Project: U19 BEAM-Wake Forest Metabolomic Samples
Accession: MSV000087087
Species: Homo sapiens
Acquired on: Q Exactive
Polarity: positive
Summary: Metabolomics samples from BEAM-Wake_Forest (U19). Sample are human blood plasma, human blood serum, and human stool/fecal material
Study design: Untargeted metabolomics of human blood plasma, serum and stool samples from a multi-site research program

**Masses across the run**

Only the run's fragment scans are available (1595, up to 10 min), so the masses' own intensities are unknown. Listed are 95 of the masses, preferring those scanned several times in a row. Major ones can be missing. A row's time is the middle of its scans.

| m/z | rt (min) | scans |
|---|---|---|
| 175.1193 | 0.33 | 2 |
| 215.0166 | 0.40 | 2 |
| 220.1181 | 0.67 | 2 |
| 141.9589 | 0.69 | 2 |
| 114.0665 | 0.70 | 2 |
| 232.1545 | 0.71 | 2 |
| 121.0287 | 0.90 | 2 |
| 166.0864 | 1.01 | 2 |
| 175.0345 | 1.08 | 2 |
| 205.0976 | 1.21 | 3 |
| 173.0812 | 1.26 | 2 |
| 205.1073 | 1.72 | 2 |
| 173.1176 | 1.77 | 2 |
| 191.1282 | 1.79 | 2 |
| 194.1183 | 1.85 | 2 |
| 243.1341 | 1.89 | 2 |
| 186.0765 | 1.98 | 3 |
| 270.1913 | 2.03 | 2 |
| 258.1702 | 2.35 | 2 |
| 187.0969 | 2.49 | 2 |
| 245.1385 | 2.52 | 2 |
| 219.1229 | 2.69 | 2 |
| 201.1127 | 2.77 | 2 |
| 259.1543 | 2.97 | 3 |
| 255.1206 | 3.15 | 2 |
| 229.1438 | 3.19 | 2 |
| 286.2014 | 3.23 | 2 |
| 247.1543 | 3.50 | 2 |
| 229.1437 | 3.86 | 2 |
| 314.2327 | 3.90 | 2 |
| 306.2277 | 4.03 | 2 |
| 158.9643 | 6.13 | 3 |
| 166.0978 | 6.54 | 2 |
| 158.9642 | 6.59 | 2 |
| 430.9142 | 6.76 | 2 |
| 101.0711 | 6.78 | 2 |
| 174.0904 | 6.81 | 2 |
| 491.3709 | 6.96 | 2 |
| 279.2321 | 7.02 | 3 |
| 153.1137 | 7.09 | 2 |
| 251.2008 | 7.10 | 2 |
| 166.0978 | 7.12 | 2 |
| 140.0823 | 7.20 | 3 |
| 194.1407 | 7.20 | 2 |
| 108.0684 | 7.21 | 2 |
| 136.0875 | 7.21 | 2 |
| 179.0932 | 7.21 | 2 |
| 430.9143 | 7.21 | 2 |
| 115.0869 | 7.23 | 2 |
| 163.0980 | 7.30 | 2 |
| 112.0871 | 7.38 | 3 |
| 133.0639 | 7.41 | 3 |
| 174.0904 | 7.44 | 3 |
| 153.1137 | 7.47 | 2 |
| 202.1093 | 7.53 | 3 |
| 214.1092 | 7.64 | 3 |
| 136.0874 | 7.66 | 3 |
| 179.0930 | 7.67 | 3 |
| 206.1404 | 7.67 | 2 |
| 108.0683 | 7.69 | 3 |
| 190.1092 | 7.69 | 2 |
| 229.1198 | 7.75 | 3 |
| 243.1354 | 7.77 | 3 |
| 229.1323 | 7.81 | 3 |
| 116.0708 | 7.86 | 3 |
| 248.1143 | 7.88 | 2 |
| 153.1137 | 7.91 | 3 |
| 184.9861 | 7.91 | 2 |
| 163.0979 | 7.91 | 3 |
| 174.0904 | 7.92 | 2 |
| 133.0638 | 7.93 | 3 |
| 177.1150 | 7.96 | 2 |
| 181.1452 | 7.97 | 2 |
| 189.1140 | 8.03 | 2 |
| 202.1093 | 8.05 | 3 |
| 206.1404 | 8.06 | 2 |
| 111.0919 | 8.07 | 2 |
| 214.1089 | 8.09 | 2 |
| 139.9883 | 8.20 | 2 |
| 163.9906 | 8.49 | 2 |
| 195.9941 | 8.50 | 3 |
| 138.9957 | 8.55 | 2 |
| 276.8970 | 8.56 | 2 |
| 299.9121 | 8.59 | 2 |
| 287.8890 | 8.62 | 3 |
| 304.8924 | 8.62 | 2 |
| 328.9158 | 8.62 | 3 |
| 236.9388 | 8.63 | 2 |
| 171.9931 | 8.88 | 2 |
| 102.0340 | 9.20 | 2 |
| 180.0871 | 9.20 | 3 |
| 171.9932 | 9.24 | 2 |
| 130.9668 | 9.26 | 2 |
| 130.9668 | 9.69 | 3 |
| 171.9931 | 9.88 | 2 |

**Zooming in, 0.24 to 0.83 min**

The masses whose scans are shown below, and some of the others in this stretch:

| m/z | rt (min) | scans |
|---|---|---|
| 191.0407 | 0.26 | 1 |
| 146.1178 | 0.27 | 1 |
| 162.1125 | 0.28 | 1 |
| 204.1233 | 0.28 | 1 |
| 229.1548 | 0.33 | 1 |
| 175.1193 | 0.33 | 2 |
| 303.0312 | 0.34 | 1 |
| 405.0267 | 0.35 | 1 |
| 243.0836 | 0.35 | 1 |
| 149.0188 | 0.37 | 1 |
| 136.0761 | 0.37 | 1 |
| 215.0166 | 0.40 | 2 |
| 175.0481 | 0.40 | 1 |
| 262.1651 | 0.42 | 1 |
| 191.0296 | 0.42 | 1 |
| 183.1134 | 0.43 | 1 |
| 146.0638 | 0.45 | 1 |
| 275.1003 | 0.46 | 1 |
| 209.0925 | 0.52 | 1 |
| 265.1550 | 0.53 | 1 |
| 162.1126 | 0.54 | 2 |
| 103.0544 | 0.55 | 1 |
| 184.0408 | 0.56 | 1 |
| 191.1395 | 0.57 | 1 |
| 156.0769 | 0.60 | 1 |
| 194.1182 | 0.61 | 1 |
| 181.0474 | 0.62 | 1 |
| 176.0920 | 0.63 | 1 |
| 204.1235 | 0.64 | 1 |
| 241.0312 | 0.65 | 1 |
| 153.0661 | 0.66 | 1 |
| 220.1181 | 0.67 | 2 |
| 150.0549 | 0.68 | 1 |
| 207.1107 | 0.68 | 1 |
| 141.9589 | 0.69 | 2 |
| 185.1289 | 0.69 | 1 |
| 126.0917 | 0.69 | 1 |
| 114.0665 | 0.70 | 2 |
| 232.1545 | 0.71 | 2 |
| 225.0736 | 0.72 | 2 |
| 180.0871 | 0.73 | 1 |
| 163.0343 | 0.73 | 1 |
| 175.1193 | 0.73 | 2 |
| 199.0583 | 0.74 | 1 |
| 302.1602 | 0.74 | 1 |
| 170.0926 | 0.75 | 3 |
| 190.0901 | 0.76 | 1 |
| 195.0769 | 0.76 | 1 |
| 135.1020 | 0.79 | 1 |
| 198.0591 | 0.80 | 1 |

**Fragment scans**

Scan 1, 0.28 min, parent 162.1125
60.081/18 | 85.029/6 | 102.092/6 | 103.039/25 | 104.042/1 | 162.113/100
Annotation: The ion is C7H16NO3+. Confidence 1.00.
Peak assignments:
m/z 162.113 C7H16NO3+ (precursor)
m/z 103.039 C4H7O3+ loss of C3H9N
m/z 102.092 C5H12NO+ loss of C2H4O2
m/z 85.029 C4H5O2+
m/z 60.081 C3H10N+

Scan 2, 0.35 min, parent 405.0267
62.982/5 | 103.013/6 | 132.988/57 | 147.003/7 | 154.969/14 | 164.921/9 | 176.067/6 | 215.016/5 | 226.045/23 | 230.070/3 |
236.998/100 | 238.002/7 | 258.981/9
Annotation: Formula candidates: C12H14N4O8PS+ 0.11.

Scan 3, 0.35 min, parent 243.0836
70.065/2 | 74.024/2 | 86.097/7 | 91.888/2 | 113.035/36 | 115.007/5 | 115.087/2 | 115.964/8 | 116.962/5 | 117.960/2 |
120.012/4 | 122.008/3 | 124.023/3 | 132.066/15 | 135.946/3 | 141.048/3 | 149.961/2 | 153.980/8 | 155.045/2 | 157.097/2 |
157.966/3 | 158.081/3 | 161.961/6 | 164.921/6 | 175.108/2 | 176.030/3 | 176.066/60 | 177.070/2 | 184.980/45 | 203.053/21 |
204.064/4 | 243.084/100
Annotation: By mass alone: 113.035 C4H5N2O2+.

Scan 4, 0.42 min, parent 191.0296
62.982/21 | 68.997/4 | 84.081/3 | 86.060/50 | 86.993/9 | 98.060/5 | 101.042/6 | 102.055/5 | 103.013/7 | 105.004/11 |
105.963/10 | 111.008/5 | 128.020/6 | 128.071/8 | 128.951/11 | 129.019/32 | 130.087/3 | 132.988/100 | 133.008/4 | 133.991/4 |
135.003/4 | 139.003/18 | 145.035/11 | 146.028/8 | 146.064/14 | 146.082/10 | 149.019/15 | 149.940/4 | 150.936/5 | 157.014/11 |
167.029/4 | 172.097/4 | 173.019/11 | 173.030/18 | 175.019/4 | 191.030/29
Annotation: Precursor loses H2O to 173.019, C2H2O to 149.019.

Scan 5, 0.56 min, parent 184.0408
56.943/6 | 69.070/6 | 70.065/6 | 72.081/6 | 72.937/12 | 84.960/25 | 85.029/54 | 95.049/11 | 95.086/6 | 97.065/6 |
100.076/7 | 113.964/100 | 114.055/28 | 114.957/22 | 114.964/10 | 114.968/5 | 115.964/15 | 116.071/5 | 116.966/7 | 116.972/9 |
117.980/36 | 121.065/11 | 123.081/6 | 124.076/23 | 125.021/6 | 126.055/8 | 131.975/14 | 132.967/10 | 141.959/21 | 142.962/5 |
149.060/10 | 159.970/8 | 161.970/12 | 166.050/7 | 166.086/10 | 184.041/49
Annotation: By mass alone: 121.065 C8H9O+, 97.065 C6H9O+, 95.049 C6H7O+, 85.029 C4H5O2+.

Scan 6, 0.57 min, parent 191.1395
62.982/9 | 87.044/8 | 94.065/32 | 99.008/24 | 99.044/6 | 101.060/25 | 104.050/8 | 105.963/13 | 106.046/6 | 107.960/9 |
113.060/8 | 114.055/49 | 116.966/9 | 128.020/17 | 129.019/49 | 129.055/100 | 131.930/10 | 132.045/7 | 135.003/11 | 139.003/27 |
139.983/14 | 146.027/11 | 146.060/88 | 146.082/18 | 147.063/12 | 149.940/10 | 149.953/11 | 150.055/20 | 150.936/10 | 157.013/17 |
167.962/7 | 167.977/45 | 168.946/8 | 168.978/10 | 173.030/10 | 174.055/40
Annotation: Precursor loses C2H7N to 146.082. By mass alone: 146.082 C6H12NO3+, 101.060 C5H9O2+, 87.044 C4H7O2+.

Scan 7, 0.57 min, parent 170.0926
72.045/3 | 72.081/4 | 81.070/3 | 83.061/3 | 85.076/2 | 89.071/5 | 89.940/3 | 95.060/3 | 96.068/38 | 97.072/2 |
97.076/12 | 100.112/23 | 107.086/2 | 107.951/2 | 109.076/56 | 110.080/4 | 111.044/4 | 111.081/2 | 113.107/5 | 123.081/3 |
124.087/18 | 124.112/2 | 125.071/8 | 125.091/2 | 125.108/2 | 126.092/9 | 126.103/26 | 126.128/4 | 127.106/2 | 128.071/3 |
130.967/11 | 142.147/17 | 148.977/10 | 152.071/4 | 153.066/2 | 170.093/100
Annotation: Ion C7H12N3O2+, likely [M+H]+ of C7H11N3O2; structure open. Confidence 0.96.
Peak assignments:
m/z 170.093 C7H12N3O2+ (precursor)
m/z 128.071 C6H10NO2+ loss of CH2N2
m/z 126.103 C6H12N3+ loss of CO2
m/z 125.071 C6H9N2O+ loss of CH3NO
m/z 124.087 C6H10N3+ loss of CH2O2
m/z 111.044 C6H7O2+ loss of CH5N3
m/z 109.076 C6H9N2+ loss of CH3NO2
m/z 97.076 C5H9N2+ loss of C2H3NO2
m/z 95.060 C5H7N2+ loss of C2H5NO2
m/z 89.071 C3H9N2O+ loss of C4H3NO
m/z 83.061 C4H7N2+ loss of C3H5NO2
m/z 81.070 C6H9+ loss of CH3N3O2
m/z 72.081 C4H10N+ loss of C3H2N2O2
m/z 72.045 C3H6NO+ loss of C4H6N2O

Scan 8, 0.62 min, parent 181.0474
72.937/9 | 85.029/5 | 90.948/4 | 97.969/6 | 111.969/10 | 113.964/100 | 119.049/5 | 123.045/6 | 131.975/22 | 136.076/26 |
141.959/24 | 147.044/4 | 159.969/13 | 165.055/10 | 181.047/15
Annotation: The ion is C7H10NaO4+. This ion alone may not settle the call. Some main peaks are unassigned, so the spectrum may be mixed.

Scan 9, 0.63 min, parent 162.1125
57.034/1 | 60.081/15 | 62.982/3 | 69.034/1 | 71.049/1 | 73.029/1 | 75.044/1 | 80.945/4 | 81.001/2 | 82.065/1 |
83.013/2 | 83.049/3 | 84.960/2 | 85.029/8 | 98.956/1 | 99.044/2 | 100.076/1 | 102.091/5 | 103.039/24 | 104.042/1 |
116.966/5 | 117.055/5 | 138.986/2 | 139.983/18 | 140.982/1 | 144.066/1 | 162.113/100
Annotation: The ion is C7H16NO3+. Confidence 1.00.
Peak assignments:
m/z 162.113 C7H16NO3+ (precursor)
m/z 117.055 C5H9O3+ loss of C2H7N
m/z 103.039 C4H7O3+ loss of C3H9N
m/z 102.091 C5H12NO+ loss of C2H4O2
m/z 99.044 C5H7O2+
m/z 85.029 C4H5O2+
m/z 83.049 C5H7O+
m/z 83.013 C4H3O2+
m/z 82.065 C5H8N+
m/z 73.029 C3H5O2+ loss of C4H11NO
m/z 71.049 C4H7O+ loss of C3H9NO2
m/z 69.034 C4H5O+
m/z 60.081 C3H10N+
m/z 57.034 C3H5O+

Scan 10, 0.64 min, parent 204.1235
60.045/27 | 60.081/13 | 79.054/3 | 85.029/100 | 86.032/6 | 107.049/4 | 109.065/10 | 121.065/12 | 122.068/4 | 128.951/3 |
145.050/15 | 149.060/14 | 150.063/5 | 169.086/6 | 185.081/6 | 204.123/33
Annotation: The ion is C9H18NO4+. Confidence 1.00.
Peak assignments:
m/z 204.123 C9H18NO4+ (precursor)
m/z 169.086 C9H13O3+ loss of H2O + NH3
m/z 145.050 C6H9O4+ loss of C3H9N
m/z 121.065 C8H9O+
m/z 109.065 C7H9O+
m/z 85.029 C4H5O2+
m/z 60.081 C3H10N+
m/z 60.045 C2H6NO+
Ranked candidates for C9H18NO4 [M+H]+:
Acetylcarnitine, CC(=O)OC(CC(=O)O)C[N+](C)(C)C 0.24
none of these 0.76

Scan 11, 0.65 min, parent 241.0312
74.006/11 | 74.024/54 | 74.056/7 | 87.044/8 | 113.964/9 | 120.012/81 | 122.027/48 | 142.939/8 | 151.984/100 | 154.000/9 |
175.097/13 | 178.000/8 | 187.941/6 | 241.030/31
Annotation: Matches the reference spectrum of Cystine. Formula C6H12N2O4S2, ion [M+H]+, structure NC(CSSCC(N)C(=O)O)C(=O)O. Belongs to Carboxylic acids and derivatives.
Peak assignments:
m/z 241.030 C6H13N2O4S2+ (precursor)
m/z 178.000 C5H8NO2S2+ loss of CH5NO2
m/z 154.000 C3H8NO2S2+ loss of C3H5NO2
m/z 151.984 C3H6NO2S2+ loss of C3H7NO2
m/z 122.027 C3H8NO2S+
m/z 120.012 C3H6NO2S+
m/z 74.024 C2H4NO2+
m/z 74.006 C2H4NS+

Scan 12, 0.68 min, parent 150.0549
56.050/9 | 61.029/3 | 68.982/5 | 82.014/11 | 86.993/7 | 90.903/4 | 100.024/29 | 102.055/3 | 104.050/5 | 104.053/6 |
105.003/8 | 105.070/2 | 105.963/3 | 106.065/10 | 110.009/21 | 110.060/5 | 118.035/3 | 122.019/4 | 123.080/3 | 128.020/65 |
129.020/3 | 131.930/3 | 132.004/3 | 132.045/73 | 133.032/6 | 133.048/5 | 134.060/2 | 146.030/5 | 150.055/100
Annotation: Ion formula probably C8H8NO2+.

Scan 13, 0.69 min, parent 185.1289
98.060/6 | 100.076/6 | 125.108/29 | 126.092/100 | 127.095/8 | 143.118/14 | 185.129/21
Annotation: The ion is C9H17N2O2+. Confidence 1.00.
Peak assignments:
m/z 185.129 C9H17N2O2+ (precursor)
m/z 143.118 C7H15N2O+ loss of C2H2O
m/z 126.092 C7H12NO+ loss of C2H5NO
m/z 125.108 C7H13N2+ loss of C2H4O2
m/z 100.076 C5H10NO+ loss of C4H7NO
m/z 98.060 C5H8NO+ loss of C4H9NO

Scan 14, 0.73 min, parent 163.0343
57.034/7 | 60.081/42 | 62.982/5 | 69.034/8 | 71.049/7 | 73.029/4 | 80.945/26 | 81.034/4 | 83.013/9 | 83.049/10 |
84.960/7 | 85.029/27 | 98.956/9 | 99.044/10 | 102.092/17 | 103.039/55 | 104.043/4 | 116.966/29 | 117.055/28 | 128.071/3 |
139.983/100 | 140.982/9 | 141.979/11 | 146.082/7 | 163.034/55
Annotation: By mass alone: 85.029 C4H5O2+. Possible markers: 85.029 (the acylcarnitine marker).

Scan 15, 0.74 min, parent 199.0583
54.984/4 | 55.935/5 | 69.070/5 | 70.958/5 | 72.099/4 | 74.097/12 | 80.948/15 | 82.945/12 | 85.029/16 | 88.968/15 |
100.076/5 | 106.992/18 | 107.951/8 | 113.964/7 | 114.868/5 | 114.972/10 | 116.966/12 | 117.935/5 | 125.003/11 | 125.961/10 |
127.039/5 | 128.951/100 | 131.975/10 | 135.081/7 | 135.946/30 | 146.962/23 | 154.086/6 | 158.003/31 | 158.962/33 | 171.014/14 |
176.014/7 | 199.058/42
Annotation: Reads as inorganic or metal-containing ion. Confidence 0.80.

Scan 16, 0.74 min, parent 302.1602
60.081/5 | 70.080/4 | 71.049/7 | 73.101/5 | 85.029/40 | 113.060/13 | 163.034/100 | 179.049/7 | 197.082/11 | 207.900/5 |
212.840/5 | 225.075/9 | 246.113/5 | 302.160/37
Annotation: [M+H]+ of CAR 7:2;O2, C14H23NO6 (rule-based lipid annotation).
Peak assignments:
m/z 302.160 C14H24NO6+ (precursor)
m/z 225.075 C11H13O5+
m/z 197.082 C10H13O4+
m/z 113.060 C6H9O2+
m/z 85.029 C4H5O2+
m/z 73.101 C5H13+
m/z 71.049 C4H7O+
m/z 60.081 C3H10N+

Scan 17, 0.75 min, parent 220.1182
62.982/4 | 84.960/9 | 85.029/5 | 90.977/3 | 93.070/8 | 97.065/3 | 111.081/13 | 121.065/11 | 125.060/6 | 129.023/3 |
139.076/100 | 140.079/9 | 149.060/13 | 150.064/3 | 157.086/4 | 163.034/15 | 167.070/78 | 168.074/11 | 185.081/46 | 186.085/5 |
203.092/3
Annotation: Ion C9H18NO5+, likely [M+NH4]+ of C9H14O5; structure open. Confidence 0.96.
Peak assignments:
m/z 185.081 C9H13O4+ loss of H2O + NH3
m/z 167.070 C9H11O3+ loss of 2 H2O + NH3
m/z 149.060 C9H9O2+
m/z 139.076 C8H11O2+
m/z 125.060 C7H9O2+
m/z 121.065 C8H9O+
m/z 111.081 C7H11O+
m/z 93.070 C7H9+
m/z 85.029 C4H5O2+
Ranked candidates for C9H14O5 [M+NH4]+:
4-oxononanedioic acid, O=C(O)CCCCC(=O)CCC(=O)O 0.08
5-oxononanedioic acid, O=C(O)CCCC(=O)CCCC(=O)O 0.05
none of these 0.87

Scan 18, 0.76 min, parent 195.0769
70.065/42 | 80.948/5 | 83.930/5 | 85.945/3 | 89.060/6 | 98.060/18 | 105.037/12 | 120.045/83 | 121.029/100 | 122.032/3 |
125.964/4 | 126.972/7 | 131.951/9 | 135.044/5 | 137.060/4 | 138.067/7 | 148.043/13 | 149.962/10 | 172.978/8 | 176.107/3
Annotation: [M+H]+ of C9H10N2O3, probably 4-Aminohippuric acid, Nc1ccc(C(=O)NCC(=O)O)cc1. Confidence 0.83. Likely class: Benzene and substituted derivatives.
Peak assignments:
m/z 137.060 C8H9O2+ loss of CH2N2O
m/z 135.044 C8H7O2+ loss of CH4N2O
m/z 121.029 C7H5O2+ loss of C2H6N2O
m/z 120.045 C7H6NO+ loss of C2H5NO2
m/z 98.060 C5H8NO+ loss of C4H3NO2
m/z 70.065 C4H8N+
Ranked candidates for C9H10N2O3 [M+H]+:
4-Aminohippuric acid, Nc1ccc(C(=O)NCC(=O)O)cc1 0.83
none of these 0.17

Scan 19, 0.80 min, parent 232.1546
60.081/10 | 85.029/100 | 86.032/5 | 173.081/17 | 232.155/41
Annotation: C11H21NO4, seen as [M+H]+: CAR 4:0. The spectrum gives chain length, not branching or attachment site.
Peak assignments:
m/z 232.155 C11H22NO4+ (precursor)
m/z 173.081 C8H13O4+ loss of C3H9N
m/z 85.029 C4H5O2+
m/z 60.081 C3H10N+

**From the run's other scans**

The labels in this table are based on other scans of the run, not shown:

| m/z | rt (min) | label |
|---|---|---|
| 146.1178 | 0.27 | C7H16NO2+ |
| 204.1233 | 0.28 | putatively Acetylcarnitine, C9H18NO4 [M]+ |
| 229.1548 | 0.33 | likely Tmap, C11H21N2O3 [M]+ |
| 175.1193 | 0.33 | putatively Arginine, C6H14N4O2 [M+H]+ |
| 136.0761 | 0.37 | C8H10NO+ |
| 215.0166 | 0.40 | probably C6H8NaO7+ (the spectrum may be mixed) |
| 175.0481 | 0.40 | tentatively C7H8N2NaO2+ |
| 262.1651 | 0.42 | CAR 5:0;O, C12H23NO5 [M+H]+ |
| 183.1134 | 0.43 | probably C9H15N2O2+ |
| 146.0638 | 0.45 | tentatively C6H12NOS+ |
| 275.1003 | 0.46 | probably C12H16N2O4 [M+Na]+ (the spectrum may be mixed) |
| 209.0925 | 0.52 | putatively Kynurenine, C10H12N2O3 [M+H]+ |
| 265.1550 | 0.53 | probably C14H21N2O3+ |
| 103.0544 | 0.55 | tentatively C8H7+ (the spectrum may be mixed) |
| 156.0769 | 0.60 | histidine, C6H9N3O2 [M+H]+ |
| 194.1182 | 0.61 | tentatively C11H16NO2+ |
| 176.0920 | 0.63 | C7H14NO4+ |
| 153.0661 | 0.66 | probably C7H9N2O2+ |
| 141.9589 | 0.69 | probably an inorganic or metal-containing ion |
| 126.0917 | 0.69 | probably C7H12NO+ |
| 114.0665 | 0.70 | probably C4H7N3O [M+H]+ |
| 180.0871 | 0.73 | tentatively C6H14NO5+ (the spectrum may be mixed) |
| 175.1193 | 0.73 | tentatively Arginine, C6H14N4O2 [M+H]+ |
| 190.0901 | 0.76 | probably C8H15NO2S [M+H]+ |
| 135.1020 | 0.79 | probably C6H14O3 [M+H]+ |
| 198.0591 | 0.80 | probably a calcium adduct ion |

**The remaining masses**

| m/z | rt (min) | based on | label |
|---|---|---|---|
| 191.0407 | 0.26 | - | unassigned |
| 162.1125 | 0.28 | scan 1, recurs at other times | C7H16NO3+ (perhaps background, or a peak's tail) |
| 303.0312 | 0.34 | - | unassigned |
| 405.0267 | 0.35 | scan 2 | unassigned |
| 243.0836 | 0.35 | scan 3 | unassigned |
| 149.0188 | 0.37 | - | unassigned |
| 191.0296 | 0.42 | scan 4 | unassigned |
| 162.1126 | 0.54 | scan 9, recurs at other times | C7H16NO3+ (perhaps background, or a peak's tail) |
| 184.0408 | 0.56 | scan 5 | unassigned |
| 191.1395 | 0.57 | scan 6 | unassigned |
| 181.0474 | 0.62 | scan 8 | probably C7H10NaO4+ (the spectrum may be mixed) |
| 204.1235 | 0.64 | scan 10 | C9H18NO4+ |
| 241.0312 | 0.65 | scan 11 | putatively Cystine, C6H12N2O4S2 [M+H]+ |
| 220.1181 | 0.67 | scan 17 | probably C9H14O5 [M+NH4]+ |
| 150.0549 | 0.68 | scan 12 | tentatively C8H8NO2+ |
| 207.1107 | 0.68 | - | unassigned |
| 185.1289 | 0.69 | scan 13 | C9H17N2O2+ |
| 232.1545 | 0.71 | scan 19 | putatively CAR 4:0, C11H21NO4 [M+H]+ |
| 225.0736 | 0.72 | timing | probably [M+Na]+ of the molecule that gives 220.1181 (C9H14O5) |
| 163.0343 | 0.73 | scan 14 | unassigned |
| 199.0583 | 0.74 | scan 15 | probably an inorganic or metal-containing ion |
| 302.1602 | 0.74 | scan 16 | CAR 7:2;O2, C14H23NO6 [M+H]+ |
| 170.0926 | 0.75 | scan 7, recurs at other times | probably C7H11N3O2 [M+H]+ (perhaps background, or a peak's tail) |
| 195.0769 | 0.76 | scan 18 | likely 4-Aminohippuric acid, C9H10N2O3 [M+H]+ |

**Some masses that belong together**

- At 0.67 min, 2 masses probably come from one molecule, C9H14O5: 220.1181 [M+NH4]+ and 225.0736 [M+Na]+.